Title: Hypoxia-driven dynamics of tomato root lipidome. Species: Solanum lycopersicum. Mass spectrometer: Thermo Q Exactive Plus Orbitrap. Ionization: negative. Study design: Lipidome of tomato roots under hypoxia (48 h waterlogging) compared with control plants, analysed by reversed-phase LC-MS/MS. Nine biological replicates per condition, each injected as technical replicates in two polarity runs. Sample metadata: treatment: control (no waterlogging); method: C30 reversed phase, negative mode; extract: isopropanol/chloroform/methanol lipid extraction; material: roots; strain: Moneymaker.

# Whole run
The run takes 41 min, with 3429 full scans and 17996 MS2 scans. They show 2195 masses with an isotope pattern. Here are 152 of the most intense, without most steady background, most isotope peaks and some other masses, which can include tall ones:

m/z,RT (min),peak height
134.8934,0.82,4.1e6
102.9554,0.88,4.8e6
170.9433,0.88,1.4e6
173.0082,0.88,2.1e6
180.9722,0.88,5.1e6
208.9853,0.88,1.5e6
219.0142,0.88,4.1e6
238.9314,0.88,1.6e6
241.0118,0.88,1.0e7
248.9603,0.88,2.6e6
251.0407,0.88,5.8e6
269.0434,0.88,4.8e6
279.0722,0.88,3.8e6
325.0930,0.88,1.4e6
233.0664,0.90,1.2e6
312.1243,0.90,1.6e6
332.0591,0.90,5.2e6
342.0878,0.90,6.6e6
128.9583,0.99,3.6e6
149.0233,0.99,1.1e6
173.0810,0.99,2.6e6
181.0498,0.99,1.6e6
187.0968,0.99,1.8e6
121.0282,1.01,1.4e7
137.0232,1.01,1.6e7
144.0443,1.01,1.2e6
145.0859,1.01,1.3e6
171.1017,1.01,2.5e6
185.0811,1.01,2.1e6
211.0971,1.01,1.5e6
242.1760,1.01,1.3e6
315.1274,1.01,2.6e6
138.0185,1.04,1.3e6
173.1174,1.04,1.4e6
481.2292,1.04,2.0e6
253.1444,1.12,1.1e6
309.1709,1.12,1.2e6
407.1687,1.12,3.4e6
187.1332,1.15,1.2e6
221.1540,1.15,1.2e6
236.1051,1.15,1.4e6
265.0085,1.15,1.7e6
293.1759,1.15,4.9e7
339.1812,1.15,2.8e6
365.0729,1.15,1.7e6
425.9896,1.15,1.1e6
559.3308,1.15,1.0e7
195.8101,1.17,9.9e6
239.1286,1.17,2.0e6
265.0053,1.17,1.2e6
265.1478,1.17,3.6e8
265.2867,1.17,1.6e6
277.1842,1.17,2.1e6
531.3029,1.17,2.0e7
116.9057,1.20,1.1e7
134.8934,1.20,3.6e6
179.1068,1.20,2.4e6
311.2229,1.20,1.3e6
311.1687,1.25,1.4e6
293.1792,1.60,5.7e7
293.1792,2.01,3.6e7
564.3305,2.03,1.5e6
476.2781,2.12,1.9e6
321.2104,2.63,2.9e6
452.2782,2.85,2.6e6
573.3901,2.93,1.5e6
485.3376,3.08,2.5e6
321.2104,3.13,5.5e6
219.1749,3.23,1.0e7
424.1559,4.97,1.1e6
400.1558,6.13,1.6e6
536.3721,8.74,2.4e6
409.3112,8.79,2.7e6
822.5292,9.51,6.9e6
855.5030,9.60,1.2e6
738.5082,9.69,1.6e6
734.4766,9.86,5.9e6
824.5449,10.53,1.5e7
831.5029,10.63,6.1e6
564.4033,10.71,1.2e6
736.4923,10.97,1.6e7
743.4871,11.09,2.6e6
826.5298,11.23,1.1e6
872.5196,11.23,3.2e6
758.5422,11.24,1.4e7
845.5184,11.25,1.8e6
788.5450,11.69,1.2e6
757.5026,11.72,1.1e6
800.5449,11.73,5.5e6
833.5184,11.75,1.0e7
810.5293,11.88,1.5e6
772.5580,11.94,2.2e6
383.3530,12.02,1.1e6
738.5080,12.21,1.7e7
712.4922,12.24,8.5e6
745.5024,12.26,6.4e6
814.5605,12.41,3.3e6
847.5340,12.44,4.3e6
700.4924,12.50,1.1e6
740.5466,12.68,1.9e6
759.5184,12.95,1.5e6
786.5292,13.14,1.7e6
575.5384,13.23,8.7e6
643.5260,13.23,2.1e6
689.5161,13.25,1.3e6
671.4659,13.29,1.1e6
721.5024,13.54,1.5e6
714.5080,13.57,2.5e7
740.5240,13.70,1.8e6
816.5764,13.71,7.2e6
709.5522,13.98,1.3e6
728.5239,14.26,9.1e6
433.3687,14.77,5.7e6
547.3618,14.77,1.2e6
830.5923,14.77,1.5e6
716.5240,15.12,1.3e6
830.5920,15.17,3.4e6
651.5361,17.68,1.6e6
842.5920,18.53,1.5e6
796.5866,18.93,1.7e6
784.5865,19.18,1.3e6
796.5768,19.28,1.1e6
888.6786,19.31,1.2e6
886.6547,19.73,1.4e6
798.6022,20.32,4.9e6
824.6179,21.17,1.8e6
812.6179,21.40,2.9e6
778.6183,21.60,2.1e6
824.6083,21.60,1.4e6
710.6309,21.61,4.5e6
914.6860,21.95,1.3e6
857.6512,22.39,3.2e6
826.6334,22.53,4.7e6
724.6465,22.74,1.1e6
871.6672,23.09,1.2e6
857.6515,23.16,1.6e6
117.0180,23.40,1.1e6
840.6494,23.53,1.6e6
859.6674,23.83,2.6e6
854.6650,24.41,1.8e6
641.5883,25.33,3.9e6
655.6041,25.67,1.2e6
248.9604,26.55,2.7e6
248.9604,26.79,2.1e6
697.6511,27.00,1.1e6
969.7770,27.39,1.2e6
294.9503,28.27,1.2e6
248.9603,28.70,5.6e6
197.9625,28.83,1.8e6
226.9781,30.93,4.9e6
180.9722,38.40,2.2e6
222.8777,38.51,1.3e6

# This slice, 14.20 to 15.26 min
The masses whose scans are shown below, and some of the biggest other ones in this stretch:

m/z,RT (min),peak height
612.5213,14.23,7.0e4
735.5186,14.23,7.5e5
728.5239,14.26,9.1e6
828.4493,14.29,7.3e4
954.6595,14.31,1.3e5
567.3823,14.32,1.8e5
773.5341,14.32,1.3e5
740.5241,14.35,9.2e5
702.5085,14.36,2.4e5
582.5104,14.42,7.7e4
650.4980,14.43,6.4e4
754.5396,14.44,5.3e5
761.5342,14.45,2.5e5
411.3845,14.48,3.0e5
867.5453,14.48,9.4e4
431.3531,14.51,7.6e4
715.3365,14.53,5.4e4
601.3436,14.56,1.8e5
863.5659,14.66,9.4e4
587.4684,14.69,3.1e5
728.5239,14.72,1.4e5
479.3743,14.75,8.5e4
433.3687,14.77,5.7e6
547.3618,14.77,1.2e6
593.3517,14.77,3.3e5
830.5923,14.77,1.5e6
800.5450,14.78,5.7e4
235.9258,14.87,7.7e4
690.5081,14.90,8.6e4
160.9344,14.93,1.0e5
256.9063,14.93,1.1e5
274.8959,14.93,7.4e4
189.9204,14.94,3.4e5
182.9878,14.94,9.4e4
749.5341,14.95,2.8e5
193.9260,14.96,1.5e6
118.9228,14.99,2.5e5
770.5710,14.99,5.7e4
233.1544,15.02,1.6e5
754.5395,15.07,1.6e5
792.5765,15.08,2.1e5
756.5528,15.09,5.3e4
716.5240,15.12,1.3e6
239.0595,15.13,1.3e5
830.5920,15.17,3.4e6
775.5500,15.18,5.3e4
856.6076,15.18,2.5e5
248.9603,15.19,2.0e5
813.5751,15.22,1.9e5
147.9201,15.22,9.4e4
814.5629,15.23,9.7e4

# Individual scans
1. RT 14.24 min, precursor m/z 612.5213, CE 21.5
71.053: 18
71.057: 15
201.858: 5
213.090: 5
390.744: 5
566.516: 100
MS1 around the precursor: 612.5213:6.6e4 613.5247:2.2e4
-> Ion formula probably C36H70NO6-. (p = 0.85).
Fragment ions: 566.516 = C35H68NO4- (loss of CH2O2)

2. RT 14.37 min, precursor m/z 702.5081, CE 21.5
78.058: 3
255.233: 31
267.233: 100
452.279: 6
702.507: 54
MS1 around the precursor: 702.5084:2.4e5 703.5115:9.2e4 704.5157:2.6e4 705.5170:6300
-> Likely formula C38H74NO8P ([M-H]-, ion C38H73NO8P-). (p = 0.97). Class: Glycerophospholipids.
Fragment ions: 702.507 = C38H73NO8P- precursor; 452.279 = C21H43NO7P-; 267.233 = C17H31O2-; 255.233 = C16H31O2-

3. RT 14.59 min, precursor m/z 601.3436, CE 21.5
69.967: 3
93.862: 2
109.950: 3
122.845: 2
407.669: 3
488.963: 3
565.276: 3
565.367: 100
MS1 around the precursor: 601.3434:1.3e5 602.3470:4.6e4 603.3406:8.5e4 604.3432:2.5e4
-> Mass differences fit HCl to 565.367. Formula candidates: C33H55Cl2O5-, score 0.18. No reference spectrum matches.

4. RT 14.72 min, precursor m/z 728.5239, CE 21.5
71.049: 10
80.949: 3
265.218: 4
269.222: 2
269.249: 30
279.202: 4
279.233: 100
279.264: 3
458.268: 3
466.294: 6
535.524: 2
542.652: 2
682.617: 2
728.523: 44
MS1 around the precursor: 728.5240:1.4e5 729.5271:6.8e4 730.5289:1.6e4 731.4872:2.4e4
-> Likely formula C40H76NO8P ([M-H]-, ion C40H75NO8P-). (p = 0.97). Class: Glycerophospholipids.
Fragment ions: 728.523 = C40H75NO8P- precursor; 466.294 = C22H45NO7P-; 279.233 = C18H31O2-; 269.249 = C17H33O2-

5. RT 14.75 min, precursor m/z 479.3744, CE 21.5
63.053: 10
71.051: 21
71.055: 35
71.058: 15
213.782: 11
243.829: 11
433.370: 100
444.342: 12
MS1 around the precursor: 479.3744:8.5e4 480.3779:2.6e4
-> Ion formula C29H51O5-; adduct and structure open. (p = 0.90).
Fragment ions: 433.370 = C28H49O3- (loss of CH2O2); 71.051 = C4H7O-

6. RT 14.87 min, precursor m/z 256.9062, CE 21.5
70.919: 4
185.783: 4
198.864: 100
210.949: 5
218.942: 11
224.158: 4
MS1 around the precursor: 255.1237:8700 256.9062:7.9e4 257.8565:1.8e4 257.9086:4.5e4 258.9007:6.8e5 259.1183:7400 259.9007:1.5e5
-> Reads as inorganic or metal-containing ion. (p = 0.65)

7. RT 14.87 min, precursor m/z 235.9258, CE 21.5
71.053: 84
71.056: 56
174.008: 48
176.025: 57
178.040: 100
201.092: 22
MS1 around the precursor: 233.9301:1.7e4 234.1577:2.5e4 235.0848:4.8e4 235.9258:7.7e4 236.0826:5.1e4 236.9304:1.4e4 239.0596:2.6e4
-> Reads as inorganic or metal-containing ion. This scan alone may not settle the call. (p = 0.78)

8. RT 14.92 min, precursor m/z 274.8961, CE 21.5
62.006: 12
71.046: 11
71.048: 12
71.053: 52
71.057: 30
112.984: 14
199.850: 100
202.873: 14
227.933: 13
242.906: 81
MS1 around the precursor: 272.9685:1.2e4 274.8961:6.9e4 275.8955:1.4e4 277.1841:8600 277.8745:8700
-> Reads as inorganic or metal-containing ion. (p = 0.80)

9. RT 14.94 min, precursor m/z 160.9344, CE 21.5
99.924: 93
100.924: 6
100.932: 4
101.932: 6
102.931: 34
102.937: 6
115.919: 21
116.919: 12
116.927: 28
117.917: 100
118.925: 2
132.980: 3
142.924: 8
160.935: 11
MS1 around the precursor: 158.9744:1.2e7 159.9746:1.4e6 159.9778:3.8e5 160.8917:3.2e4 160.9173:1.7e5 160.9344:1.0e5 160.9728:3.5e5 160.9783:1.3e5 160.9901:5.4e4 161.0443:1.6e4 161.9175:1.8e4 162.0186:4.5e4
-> Reads as inorganic or metal-containing ion. (p = 0.80) The spectrum may be mixed.

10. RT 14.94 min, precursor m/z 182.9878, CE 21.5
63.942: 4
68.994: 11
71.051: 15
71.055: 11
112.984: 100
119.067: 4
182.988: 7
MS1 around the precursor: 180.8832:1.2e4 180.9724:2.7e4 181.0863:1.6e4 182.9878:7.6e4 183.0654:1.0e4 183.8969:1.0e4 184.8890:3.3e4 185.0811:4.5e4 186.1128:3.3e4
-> Reads as inorganic or metal-containing ion. This scan alone may not settle the call. (p = 0.78)

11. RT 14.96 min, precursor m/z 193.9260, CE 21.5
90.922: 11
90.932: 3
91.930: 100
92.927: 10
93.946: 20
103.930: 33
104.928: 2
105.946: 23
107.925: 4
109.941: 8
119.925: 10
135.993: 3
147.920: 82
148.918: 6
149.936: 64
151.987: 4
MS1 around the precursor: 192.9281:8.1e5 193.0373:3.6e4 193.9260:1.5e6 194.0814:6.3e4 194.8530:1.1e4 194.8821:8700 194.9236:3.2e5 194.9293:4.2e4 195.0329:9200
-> Reads as inorganic or metal-containing ion. (p = 0.80)

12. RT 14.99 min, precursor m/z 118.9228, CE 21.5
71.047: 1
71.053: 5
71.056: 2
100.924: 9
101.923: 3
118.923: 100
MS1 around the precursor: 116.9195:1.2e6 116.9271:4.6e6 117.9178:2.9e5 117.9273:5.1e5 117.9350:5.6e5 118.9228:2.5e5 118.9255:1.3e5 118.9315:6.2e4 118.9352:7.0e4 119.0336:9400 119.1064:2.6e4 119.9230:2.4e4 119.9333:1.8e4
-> Reads as inorganic or metal-containing ion. This scan alone may not settle the call. (p = 0.78) The spectrum may be mixed.

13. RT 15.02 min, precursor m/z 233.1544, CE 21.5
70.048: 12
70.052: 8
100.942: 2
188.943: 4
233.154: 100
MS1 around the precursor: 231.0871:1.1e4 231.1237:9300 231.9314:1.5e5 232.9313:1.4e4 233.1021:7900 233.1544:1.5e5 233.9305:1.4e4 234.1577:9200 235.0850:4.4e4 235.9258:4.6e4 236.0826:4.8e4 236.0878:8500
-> Reads as inorganic or metal-containing ion. This scan alone may not settle the call. (p = 0.78)

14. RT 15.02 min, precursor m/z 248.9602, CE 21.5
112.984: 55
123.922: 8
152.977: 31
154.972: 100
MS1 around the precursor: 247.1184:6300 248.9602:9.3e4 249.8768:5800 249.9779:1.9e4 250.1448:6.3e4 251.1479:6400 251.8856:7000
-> Reads as inorganic or metal-containing ion. (p = 0.80)

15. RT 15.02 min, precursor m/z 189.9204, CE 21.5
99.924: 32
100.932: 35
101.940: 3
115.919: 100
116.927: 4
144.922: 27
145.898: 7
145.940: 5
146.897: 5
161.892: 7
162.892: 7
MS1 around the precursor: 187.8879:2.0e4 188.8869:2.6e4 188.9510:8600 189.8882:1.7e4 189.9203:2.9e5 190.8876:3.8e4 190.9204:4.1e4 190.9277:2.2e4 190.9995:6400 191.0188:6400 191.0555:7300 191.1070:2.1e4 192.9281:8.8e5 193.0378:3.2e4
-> Reads as inorganic or metal-containing ion. (p = 0.80)

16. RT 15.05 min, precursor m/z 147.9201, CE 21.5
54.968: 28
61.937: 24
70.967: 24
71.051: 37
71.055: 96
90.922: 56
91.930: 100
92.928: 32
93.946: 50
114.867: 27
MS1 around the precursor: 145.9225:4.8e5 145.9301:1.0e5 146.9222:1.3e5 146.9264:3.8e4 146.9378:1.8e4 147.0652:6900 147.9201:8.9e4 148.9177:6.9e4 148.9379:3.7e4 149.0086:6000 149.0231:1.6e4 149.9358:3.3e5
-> Reads as inorganic or metal-containing ion. This scan alone may not settle the call. (p = 0.78)

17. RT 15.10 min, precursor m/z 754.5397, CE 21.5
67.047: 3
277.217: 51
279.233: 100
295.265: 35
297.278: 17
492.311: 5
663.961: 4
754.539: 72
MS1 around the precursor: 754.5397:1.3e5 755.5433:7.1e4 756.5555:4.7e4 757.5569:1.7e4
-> Likely formula C42H78NO8P ([M-H]-, ion C42H77NO8P-). (p = 0.99). Class: Glycerophospholipids.
Fragment ions: 754.539 = C42H77NO8P- precursor; 295.265 = C19H35O2-; 279.233 = C18H31O2-; 277.217 = C18H29O2-

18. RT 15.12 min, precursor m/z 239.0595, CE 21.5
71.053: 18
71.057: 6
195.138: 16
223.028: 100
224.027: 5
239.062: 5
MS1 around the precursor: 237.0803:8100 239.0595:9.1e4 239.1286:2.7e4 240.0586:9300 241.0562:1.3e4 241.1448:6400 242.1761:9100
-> Formula candidates: C8H15O6S-, score 0.35. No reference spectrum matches.

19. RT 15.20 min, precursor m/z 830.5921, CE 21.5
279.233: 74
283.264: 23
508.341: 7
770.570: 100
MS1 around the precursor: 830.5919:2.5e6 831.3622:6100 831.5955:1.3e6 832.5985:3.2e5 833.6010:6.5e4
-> Likely formula C44H84NO8P ([M+HCOO]-, ion C45H85NO10P-). (p = 0.99). Class: Glycerophospholipids.
Fragment ions: 770.570 = C43H81NO8P- (loss of C2H4O2); 508.341 = C25H51NO7P-; 283.264 = C18H35O2-; 279.233 = C18H31O2-

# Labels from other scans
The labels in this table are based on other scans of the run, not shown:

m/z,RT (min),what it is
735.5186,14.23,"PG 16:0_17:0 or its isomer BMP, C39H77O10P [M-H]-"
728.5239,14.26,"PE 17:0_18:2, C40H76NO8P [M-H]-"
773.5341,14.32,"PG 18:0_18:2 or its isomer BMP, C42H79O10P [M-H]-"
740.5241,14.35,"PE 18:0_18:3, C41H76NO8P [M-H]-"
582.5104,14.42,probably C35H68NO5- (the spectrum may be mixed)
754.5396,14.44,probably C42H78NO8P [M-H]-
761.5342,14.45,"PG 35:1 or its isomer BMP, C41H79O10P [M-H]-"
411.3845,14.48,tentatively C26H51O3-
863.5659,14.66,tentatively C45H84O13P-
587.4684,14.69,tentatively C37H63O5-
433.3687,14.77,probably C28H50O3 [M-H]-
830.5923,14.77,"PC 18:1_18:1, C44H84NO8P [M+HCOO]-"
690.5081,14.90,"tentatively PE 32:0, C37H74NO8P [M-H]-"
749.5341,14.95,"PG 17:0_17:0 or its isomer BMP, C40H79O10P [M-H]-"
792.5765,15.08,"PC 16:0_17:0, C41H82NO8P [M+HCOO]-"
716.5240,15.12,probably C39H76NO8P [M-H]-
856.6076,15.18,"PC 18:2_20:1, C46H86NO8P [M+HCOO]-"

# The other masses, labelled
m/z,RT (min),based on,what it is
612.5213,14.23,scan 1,tentatively C36H70NO6-
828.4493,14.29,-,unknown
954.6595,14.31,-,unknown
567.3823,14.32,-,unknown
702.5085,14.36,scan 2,probably C38H74NO8P [M-H]-
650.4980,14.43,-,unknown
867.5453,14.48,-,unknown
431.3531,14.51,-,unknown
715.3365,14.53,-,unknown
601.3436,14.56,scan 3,unknown
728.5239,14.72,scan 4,probably C40H76NO8P [M-H]-
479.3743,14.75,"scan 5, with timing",probably [M+HCOO]- of the molecule that gives 433.3687 (C28H50O3)
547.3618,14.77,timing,probably [M+CF3COO]- of the molecule that gives 433.3687 (C28H50O3)
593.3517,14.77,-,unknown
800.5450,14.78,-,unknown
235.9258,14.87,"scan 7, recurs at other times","probably an inorganic or metal-containing ion (perhaps background, or a peak's tail)"
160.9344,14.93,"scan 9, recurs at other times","probably an inorganic or metal-containing ion (perhaps background, or a peak's tail)"
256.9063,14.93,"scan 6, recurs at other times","probably an inorganic or metal-containing ion (perhaps background, or a peak's tail)"
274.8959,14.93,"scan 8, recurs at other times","probably an inorganic or metal-containing ion (perhaps background, or a peak's tail)"
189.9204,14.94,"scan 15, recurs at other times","probably an inorganic or metal-containing ion (perhaps background, or a peak's tail)"
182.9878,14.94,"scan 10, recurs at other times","probably an inorganic or metal-containing ion (perhaps background, or a peak's tail)"
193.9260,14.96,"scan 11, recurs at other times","probably an inorganic or metal-containing ion (perhaps background, or a peak's tail)"
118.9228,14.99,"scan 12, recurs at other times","probably an inorganic or metal-containing ion (perhaps background, or a peak's tail)"
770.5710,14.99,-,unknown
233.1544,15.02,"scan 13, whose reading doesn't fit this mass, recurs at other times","unknown (perhaps background, or a peak's tail)"
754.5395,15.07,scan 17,probably C42H78NO8P [M-H]-
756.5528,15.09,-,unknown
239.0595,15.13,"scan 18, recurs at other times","unknown (perhaps background, or a peak's tail)"
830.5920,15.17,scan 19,probably C44H84NO8P [M+HCOO]-
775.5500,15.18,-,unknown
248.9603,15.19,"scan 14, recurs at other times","probably an inorganic or metal-containing ion (perhaps background, or a peak's tail)"
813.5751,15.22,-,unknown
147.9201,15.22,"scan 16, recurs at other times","probably an inorganic or metal-containing ion (perhaps background, or a peak's tail)"
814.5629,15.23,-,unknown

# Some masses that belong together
- At 14.77 min, 3 masses probably come from one molecule, C28H50O3: 433.3687 [M-H]-, 479.3743 [M+HCOO]- and 547.3618 [M+CF3COO]-.